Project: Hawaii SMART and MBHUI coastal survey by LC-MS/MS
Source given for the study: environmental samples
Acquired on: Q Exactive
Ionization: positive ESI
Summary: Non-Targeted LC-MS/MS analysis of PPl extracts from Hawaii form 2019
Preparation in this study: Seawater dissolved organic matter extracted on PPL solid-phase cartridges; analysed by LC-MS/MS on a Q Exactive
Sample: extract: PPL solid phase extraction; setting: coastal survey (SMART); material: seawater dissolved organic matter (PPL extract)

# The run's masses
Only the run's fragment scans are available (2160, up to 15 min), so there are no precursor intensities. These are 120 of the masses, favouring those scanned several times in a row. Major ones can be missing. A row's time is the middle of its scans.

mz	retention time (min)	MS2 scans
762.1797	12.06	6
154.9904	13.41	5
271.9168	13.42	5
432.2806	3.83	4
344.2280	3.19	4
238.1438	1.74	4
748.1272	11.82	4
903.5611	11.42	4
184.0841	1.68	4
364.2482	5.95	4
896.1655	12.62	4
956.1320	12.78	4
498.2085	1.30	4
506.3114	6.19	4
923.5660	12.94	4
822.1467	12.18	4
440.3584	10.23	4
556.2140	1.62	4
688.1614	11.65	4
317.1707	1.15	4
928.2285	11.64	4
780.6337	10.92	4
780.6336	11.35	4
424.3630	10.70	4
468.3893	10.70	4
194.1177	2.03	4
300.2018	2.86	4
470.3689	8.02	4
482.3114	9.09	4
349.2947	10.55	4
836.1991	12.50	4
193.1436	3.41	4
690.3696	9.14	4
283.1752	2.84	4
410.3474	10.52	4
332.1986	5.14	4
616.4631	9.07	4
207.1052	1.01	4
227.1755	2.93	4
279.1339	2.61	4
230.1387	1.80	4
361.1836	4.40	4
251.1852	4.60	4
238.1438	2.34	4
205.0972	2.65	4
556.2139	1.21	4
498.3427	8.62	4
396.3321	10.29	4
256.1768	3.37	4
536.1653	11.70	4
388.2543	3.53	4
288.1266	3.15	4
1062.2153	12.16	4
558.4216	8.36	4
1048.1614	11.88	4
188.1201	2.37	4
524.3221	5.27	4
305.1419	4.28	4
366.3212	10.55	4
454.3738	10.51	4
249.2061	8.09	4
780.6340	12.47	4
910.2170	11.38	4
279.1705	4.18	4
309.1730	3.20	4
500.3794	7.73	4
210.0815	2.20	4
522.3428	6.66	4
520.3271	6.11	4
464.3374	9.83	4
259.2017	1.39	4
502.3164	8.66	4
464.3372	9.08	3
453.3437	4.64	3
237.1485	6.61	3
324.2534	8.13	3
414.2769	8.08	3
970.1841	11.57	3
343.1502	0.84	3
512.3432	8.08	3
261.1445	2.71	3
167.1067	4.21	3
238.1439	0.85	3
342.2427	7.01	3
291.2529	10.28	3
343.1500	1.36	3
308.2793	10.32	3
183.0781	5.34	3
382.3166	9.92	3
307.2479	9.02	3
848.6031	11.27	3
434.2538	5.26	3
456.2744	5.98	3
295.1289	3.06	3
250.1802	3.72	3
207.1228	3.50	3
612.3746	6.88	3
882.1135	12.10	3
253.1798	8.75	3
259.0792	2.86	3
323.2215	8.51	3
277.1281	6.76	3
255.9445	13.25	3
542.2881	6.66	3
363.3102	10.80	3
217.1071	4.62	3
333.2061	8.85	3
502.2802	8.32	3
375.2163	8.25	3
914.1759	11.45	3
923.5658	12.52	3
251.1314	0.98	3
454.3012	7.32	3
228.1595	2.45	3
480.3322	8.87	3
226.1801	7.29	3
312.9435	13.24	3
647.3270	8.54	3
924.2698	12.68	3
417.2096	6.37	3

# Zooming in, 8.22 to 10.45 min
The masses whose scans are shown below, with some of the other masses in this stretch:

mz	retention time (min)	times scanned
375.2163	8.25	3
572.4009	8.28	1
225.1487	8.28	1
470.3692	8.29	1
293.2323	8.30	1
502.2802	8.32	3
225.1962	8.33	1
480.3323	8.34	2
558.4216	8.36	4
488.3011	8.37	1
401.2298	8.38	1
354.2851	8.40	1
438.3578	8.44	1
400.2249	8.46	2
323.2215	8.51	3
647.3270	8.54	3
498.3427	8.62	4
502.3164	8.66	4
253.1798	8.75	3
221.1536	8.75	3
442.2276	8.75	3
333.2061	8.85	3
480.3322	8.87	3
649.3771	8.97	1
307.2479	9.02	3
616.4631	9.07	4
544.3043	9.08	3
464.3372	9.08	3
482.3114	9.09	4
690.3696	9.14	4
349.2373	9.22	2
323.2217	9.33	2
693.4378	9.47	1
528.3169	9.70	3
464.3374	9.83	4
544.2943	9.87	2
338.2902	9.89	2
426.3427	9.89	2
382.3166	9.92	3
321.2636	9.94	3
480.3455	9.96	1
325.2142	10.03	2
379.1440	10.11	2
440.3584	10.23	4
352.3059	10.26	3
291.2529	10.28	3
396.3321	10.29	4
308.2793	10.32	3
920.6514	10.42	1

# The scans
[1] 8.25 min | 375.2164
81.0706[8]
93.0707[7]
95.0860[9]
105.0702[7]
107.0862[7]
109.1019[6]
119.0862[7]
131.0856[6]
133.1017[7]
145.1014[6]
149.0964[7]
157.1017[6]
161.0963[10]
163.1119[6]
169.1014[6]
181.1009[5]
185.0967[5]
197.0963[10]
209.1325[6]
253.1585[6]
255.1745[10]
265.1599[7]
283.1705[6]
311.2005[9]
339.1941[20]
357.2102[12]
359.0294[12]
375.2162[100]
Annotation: Likely formula C22H30O5 ([M+H]+, ion C22H31O5+). Confidence 0.84.
Candidates for C22H30O5 [M+H]+, with the chance of each: CC1=C2CCC3C(C(=O)CC4(C)C3CCC4(O)C(=O)CO)C2(C)CCC1=O 15% | CC=CC1(C)C(=CC=O)CCC2C1C(=O)CC1(C)C2CCC1(O)C(=O)CO 10% | C=C1CC2C(C(O)CC3(C)C2CCC3(O)C(=O)CO)C2(C)CCC(=O)C=C12 6% | CC(C(=O)O)C1CCC2C3C(O)CC4=CC(=O)CCC4(C)C3CC(=O)C12C 4% | none of these 65%
Peak formulas, by exact mass: 81.0706: C6H9+ | 93.0707: C7H9+ | 95.0860: C7H11+ | 105.0702: C8H9+ | 107.0862: C8H11+ | 109.1019: C8H13+ | 119.0862: C9H11+ | 131.0856: C10H11+ | 133.1017: C10H13+ | 145.1014: C11H13+ | 149.0964: C10H13O+ | 157.1017: C12H13+ | 161.0963: C11H13O+ | 163.1119: C11H15O+ | 169.1014: C13H13+ | 181.1009: C14H13+ (C8H18O5 lost) | 185.0967: C13H13O+ (C9H18O4 lost) | 197.0963: C14H13O+ (C8H18O4 lost) | 209.1325: C16H17+ (C6H14O5 lost) | 253.1585: C18H21O+ (C4H10O4 lost) | 255.1745: C18H23O+ (C4H8O4 lost) | 265.1599: C19H21O+ | 283.1705: C19H23O2+ (C3H8O3 lost) | 311.2005: C21H27O2+ (CH2O2 + H2O lost) | 375.2162: precursor

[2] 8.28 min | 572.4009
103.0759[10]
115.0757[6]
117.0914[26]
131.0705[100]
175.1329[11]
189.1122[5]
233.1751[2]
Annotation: Likely formula C27H54O11 ([M+NH4]+, ion C27H58NO11+). Confidence 0.99. Likely class: Organooxygen compounds.
Candidates for C27H54O11 [M+NH4]+, with the chance of each: CC(O)COC(C)COC(C)COC(C)COC(C)COC(C)COC(C)COC(C)COC(C)C(=O)O (in silico) 21% | CC(O)COC(C)COC(C)COC(C)C(=O)OC(C)COC(C)COC(C)COC(C)COC(C)CO 6% | CC(O)COC(C)COC(C)COC(C)COC(C)COC(C)COC(C)COC(C)COCCC(=O)O 4% | none of these 69%
Peak formulas, by exact mass: 103.0759: C5H11O2+ | 115.0757: C6H11O2+ | 117.0914: C6H13O2+ | 131.0705: C6H11O3+ | 175.1329: C9H19O3+ | 189.1122: C9H17O4+

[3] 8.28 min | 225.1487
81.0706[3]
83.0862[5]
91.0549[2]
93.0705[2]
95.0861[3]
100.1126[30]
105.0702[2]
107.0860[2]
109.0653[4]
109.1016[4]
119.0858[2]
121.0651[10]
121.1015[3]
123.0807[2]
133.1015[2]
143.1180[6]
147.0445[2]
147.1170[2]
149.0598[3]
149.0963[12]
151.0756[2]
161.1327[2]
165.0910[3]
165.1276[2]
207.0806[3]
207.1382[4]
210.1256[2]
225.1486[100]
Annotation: The ion is C13H21O3+. Confidence 0.98.
Candidates for C13H20O3 [M+H]+, with the chance of each: Annuionone A, CC(=O)CCC1C2(C)COC1(C)CC(=O)C2 5% | Cadopherone A, CCC(C)C1=C2C(=O)OC(C)C(C)C2CO1 4% | CC12C=CC3(OO1)C(C)(C)CCCC3(C)O2 4% | none of these 87%
Peak formulas, by exact mass: 81.0706: C6H9+ (C7H12O3 lost) | 83.0862: C6H11+ (C7H10O3 lost) | 91.0549: C7H7+ (C6H14O3 lost) | 93.0705: C7H9+ (C6H12O3 lost) | 95.0861: C7H11+ (C6H10O3 lost) | 105.0702: C8H9+ (C5H12O3 lost) | 107.0860: C8H11+ (C5H10O3 lost) | 109.0653: C7H9O+ (C6H12O2 lost) | 109.1016: C8H13+ (C5H8O3 lost) | 119.0858: C9H11+ (C4H10O3 lost) | 121.0651: C8H9O+ (C5H12O2 lost) | 121.1015: C9H13+ (C4H8O3 lost) | 123.0807: C8H11O+ (C5H10O2 lost) | 133.1015: C10H13+ (C3H8O3 lost) | 147.1170: C11H15+ (C2H6O3 lost) | 149.0963: C10H13O+ (C3H8O2 lost) | 151.0756: C9H11O2+ (C4H10O lost) | 161.1327: C12H17+ (CH2O2 + H2O lost) | 165.0910: C10H13O2+ (C3H8O lost) | 165.1276: C11H17O+ (C2H4O2 lost) | 207.1382: C13H19O2+ (H2O lost) | 225.1486: precursor

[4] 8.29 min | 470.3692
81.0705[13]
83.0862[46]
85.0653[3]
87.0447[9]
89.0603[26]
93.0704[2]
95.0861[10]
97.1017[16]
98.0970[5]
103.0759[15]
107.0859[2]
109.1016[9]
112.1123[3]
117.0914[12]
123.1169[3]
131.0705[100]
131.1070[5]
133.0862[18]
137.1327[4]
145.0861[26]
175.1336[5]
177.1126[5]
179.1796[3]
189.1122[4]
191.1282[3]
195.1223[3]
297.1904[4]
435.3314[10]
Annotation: Likely formula C23H48O8 ([M+NH4]+, ion C23H52NO8+). Confidence 0.80.
Peak formulas, by exact mass: 81.0705: C6H9+ | 83.0862: C6H11+ | 87.0447: C4H7O2+ | 89.0603: C4H9O2+ | 95.0861: C7H11+ | 97.1017: C7H13+ | 103.0759: C5H11O2+ | 109.1016: C8H13+ | 117.0914: C6H13O2+ | 131.0705: C6H11O3+ | 131.1070: C7H15O2+ | 133.0862: C6H13O3+ | 145.0861: C7H13O3+ | 175.1336: C9H19O3+ | 177.1126: C8H17O4+ | 435.3314: C23H47O7+ (H2O + NH3 lost)

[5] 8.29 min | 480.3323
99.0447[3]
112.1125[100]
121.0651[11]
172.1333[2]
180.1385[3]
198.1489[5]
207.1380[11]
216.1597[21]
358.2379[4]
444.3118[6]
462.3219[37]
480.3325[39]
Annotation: The ion is C27H46NO6+. Confidence 0.95. Likely class: Steroids and steroid derivatives.
Peak formulas, by exact mass: 112.1125: C7H14N+ | 121.0651: C8H9O+ | 198.1489: C11H20NO2+ | 207.1380: C13H19O2+ | 216.1597: C11H22NO3+ | 444.3118: C27H42NO4+ (2 H2O lost) | 462.3219: C27H44NO5+ (H2O lost) | 480.3325: precursor

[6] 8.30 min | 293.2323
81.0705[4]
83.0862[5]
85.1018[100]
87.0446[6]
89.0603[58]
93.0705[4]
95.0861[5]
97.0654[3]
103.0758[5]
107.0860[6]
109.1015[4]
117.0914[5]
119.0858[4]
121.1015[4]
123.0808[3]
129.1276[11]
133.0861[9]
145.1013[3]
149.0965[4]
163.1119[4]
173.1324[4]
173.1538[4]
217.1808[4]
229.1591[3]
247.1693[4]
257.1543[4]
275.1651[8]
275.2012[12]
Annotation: Likely formula C15H32O5 ([M+H]+, ion C15H33O5+). Confidence 0.99. Likely class: Organooxygen compounds.
Peak formulas, by exact mass: 83.0862: C6H11+ | 85.1018: C6H13+ | 87.0446: C4H7O2+ | 89.0603: C4H9O2+ | 95.0861: C7H11+ | 103.0758: C5H11O2+ (C10H22O3 lost) | 107.0860: C8H11+ | 117.0914: C6H13O2+ (C9H20O3 lost) | 121.1015: C9H13+ | 129.1276: C8H17O+ (C7H16O4 lost) | 133.0861: C6H13O3+ (C9H20O2 lost) | 217.1808: C12H25O3+ (C3H8O2 lost)

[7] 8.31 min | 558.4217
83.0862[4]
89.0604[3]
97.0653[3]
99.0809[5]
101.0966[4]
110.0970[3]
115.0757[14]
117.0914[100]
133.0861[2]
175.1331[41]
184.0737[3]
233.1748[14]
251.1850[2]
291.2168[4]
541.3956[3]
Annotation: Tentatively PPG (9), CC(O)COC(C)COC(C)COC(C)COC(C)COC(C)COC(C)COC(C)COC(C)CO (C27H56O10, [M+NH4]+). Confidence 0.67. Likely class: Organooxygen compounds.
Candidates for C27H56O10 [M+NH4]+, with the chance of each: PPG (9), CC(O)COC(C)COC(C)COC(C)COC(C)COC(C)COC(C)COC(C)COC(C)CO 67% | none of these 33%
Peak formulas, by exact mass: 83.0862: C6H11+ | 99.0809: C6H11O+ | 101.0966: C6H13O+ | 115.0757: C6H11O2+ | 117.0914: C6H13O2+ | 175.1331: C9H19O3+ | 233.1748: C12H25O4+

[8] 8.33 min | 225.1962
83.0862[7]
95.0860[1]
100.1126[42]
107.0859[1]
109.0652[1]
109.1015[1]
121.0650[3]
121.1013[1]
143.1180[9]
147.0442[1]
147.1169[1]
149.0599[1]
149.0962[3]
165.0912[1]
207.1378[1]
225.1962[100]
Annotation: [M+H]+ of C13H24N2O: Dicyclohexylurea, O=C(NC1CCCCC1)NC1CCCCC1. Confidence 0.94. Likely class: Organic carbonic acids and derivatives.
Candidates for C13H24N2O [M+H]+, with the chance of each: Dicyclohexylurea, O=C(NC1CCCCC1)NC1CCCCC1 94% | none of these 6%
Peak formulas, by exact mass: 83.0862: C6H11+ from *C1CCCCC1 | 100.1126: C6H14N+ from *NC1CCCCC1 | 121.0650: C8H9O+ | 143.1180: C7H15N2O+ from *NC(=O)NC1CCCCC1 | 225.1962: precursor

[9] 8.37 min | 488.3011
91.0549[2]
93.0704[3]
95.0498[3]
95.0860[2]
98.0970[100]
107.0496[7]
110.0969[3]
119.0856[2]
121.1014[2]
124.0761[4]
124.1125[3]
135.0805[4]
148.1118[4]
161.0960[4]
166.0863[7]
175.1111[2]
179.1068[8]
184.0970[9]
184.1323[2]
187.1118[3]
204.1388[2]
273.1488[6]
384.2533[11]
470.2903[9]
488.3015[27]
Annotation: The ion is C28H42NO6+. Confidence 0.96.
Peak formulas, by exact mass: 98.0970: C6H12N+ | 107.0496: C7H7O+ | 135.0805: C9H11O+ | 148.1118: C10H14N+ | 161.0960: C11H13O+ | 166.0863: C9H12NO2+ | 179.1068: C11H15O2+ | 184.0970: C9H14NO3+ | 273.1488: C17H21O3+ | 384.2533: C24H34NO3+ (C4H8O3 lost) | 470.2903: C28H40NO5+ (H2O lost) | 488.3015: precursor

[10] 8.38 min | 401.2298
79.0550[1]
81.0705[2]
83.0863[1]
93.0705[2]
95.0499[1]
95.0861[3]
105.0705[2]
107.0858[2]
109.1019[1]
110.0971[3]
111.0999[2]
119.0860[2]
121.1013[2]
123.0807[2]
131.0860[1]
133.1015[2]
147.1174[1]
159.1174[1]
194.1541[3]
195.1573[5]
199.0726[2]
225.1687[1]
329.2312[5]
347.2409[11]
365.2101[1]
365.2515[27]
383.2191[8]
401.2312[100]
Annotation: Likely formula C22H34O5 ([M+Na]+, ion C22H34NaO5+).

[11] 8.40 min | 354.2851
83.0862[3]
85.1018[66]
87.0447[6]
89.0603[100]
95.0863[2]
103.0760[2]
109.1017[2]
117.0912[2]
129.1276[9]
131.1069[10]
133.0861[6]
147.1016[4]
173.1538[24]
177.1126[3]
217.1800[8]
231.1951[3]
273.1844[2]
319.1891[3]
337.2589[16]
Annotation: Likely formula C17H36O6 ([M+NH4]+, ion C17H40NO6+). Confidence 0.99. Likely class: Organooxygen compounds.
Peak formulas, by exact mass: 85.1018: C6H13+ | 87.0447: C4H7O2+ | 89.0603: C4H9O2+ | 129.1276: C8H17O+ | 131.1069: C7H15O2+ | 133.0861: C6H13O3+ | 173.1538: C10H21O2+ | 337.2589: C17H37O6+ (NH3 lost)

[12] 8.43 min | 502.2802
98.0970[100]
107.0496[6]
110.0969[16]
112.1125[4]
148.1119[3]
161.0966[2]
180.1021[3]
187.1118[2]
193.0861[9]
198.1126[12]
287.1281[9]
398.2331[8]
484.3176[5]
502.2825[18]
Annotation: The ion is C28H40NO7+. Confidence 0.95.
Peak formulas, by exact mass: 98.0970: C6H12N+ | 107.0496: C7H7O+ | 110.0969: C7H12N+ | 193.0861: C11H13O3+ | 198.1126: C10H16NO3+ | 287.1281: C17H19O4+ | 398.2331: C24H32NO4+ (C4H8O3 lost) | 502.2825: precursor

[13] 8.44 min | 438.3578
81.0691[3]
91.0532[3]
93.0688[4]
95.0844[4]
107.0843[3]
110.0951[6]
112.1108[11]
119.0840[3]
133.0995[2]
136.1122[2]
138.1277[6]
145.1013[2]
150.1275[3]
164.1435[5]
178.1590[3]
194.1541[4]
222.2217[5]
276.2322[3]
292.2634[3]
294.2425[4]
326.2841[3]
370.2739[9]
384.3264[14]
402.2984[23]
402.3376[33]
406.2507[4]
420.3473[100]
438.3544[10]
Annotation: Likely formula C26H47NO4 ([M+H]+, ion C26H48NO4+). Confidence 0.97.
Candidates for C26H47NO4 [M+H]+, with the chance of each: CCCCCC(O)C=CC=C(CCCO)CCCCC1NC(C)CCCC1CC(=O)O (in silico) 10% | CCCCCC(O)C=CC=C(CCCCC1NC(C)CCCC1CC=O)CC(O)CO (in silico) 3% | none of these 87%
Peak formulas, by exact mass: 138.1277: C9H16N+ | 164.1435: C11H18N+ | 194.1541: C12H20NO+ | 222.2217: C15H28N+ | 294.2425: C18H32NO2+ (C8H16O2 lost) | 384.3264: C26H42NO+ (3 H2O lost) | 402.3376: C26H44NO2+ (2 H2O lost) | 420.3473: C26H46NO3+ (H2O lost) | 438.3544: precursor

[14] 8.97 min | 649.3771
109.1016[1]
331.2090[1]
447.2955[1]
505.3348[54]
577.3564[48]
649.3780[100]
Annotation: Best ion formula, uncertain: C30H58NaO13+. Confidence 0.56.
Peak formulas, by exact mass: 505.3348: C24H50NaO9+ (C6H8O4 lost) | 577.3564: C27H54NaO11+ (C3H4O2 lost) | 649.3780: precursor

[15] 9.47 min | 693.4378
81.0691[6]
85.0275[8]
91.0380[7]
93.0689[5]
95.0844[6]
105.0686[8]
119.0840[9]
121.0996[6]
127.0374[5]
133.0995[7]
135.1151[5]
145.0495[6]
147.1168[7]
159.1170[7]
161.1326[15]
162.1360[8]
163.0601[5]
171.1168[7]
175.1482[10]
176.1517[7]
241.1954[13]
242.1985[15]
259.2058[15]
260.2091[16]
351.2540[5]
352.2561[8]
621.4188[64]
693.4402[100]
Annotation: Best ion formula, uncertain: C33H66NaO13+. This ion alone may not settle the call. Confidence 0.74.
Peak formulas, by exact mass: 81.0691: C6H9+ | 127.0374: C4H8NaO3+ | 145.0495: C6H9O4+ | 147.1168: C11H15+ | 159.1170: C12H15+ | 161.1326: C12H17+ | 163.0601: C6H11O5+ | 171.1168: C13H15+ | 175.1482: C13H19+ | 241.1954: C18H25+ | 259.2058: C18H27O+ | 351.2540: C21H35O4+ | 621.4188: C30H62NaO11+ (C3H4O2 lost) | 693.4402: precursor

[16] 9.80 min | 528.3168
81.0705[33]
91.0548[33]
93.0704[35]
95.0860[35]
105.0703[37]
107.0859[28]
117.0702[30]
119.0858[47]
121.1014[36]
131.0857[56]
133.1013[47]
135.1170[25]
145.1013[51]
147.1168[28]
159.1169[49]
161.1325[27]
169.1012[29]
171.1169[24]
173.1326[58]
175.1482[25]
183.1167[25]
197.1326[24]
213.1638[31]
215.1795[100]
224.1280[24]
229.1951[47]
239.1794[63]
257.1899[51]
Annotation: Best ion formula, uncertain: C27H46NO9+. Confidence 0.60.
Peak formulas, by exact mass: 81.0705: C6H9+ | 91.0548: C7H7+ | 93.0704: C7H9+ | 95.0860: C7H11+ | 105.0703: C8H9+ | 107.0859: C8H11+ | 117.0702: C9H9+ | 119.0858: C9H11+ | 121.1014: C9H13+ | 131.0857: C10H11+ | 133.1013: C10H13+ | 135.1170: C10H15+ | 145.1013: C11H13+ | 147.1168: C11H15+ | 159.1169: C12H15+ | 161.1325: C12H17+ | 169.1012: C13H13+ | 171.1169: C13H15+ | 173.1326: C13H17+ | 175.1482: C13H19+ | 183.1167: C14H15+ | 197.1326: C15H17+ | 213.1638: C16H21+ | 215.1795: C16H23+ | 224.1280: C12H18NO3+ | 229.1951: C17H25+ | 239.1794: C18H23+ | 257.1899: C18H25O+

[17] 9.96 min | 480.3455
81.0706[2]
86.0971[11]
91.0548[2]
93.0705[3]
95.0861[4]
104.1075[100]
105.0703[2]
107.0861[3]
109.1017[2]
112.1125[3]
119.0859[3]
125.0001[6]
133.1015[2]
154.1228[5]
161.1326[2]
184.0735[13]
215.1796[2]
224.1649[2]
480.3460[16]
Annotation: Likely the lipid LPC O-16:1 (C24H50NO6P, [M+H]+). Confidence 0.76.
Peak formulas, by exact mass: 86.0971: C5H12N+ | 104.1075: C5H14NO+ | 125.0001: C2H6O4P+ | 154.1228: C9H16NO+ | 184.0735: C5H15NO4P+ | 480.3460: precursor

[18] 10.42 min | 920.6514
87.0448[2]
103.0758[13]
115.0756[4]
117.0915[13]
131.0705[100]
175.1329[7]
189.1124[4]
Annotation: Best ion formula, uncertain: C45H94NO17+. Confidence 0.66.
Candidates for C45H90O17 [M+NH4]+, with the chance of each: CC(O)COC(C)COC(C)COC(C)COC(C)COC(C)COC(C)COC(C)COC(C)COC(C)COC(C)COC(C)COC(C)COC(C)COC(C)C(=O)O (in silico) 12% | CC(O)COC(C)COC(C)COC(C)COC(C)COC(C)COC(C)COC(C)COC(C)COC(C)COC(C)COC(C)COC(C)COC(C)COCCC(=O)O 5% | none of these 83%
Peak formulas, by exact mass: 103.0758: C5H11O2+ | 117.0915: C6H13O2+ | 131.0705: C6H11O3+ | 175.1329: C9H19O3+ | 189.1124: C9H17O4+

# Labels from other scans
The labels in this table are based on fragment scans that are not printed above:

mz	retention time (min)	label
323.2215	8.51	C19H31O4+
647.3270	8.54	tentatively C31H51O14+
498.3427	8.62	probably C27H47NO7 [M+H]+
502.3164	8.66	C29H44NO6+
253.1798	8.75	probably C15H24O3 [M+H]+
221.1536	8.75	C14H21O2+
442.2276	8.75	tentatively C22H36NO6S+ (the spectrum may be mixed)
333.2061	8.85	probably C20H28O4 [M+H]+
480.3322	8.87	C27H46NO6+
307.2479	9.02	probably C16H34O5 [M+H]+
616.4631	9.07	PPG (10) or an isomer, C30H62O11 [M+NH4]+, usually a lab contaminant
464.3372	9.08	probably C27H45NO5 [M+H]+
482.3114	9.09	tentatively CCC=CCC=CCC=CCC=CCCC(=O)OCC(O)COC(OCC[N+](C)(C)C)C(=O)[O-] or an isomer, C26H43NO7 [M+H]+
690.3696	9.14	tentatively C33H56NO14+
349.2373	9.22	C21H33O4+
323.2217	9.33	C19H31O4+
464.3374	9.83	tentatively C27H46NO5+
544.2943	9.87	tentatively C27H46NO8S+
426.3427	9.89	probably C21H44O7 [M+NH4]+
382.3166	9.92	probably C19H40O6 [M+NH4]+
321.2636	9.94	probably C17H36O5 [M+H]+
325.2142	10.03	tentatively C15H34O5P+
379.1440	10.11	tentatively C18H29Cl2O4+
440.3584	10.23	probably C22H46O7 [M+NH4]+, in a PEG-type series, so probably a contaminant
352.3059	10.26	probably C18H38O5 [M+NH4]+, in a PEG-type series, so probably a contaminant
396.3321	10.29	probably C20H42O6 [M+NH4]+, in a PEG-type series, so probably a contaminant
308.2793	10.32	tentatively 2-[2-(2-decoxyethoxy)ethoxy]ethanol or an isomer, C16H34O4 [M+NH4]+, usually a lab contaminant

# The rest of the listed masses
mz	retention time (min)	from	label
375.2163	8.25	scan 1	probably C22H30O5 [M+H]+
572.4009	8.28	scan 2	probably C27H54O11 [M+NH4]+
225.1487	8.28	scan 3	C13H21O3+
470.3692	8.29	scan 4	probably C23H48O8 [M+NH4]+
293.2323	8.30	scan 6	probably C15H32O5 [M+H]+
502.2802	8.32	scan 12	C28H40NO7+
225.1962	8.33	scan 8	Dicyclohexylurea, C13H24N2O [M+H]+, usually a lab contaminant
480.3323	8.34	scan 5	C27H46NO6+
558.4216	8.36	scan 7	tentatively PPG (9), C27H56O10 [M+NH4]+, usually a lab contaminant
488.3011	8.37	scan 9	C28H42NO6+
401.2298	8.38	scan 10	probably C22H34O5 [M+Na]+
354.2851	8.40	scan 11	probably C17H36O6 [M+NH4]+
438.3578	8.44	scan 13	probably C26H47NO4 [M+H]+
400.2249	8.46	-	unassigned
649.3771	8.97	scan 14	tentatively C30H58NaO13+
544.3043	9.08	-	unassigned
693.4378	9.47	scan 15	tentatively C33H66NaO13+
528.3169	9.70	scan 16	tentatively C27H46NO9+
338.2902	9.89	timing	probably [M+NH4]+ of the molecule that gives 321.2636 (C17H36O5)
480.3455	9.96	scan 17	likely LPC O-16:1, C24H50NO6P [M+H]+
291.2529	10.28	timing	probably [M+H]+ of the molecule that gives 308.2793 (tentatively 2-[2-(2-decoxyethoxy)ethoxy]ethanol or an isomer), usually a lab contaminant
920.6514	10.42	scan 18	tentatively C45H94NO17+

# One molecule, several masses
- At 9.94 min, 2 masses probably come from one molecule, C17H36O5: 321.2636 [M+H]+ and 338.2902 [M+NH4]+.
- At 10.32 min, 2 masses probably come from one molecule, tentatively 2-[2-(2-decoxyethoxy)ethoxy]ethanol or an isomer (C16H34O4), usually a lab contaminant: 308.2793 [M+NH4]+ and 291.2529 [M+H]+.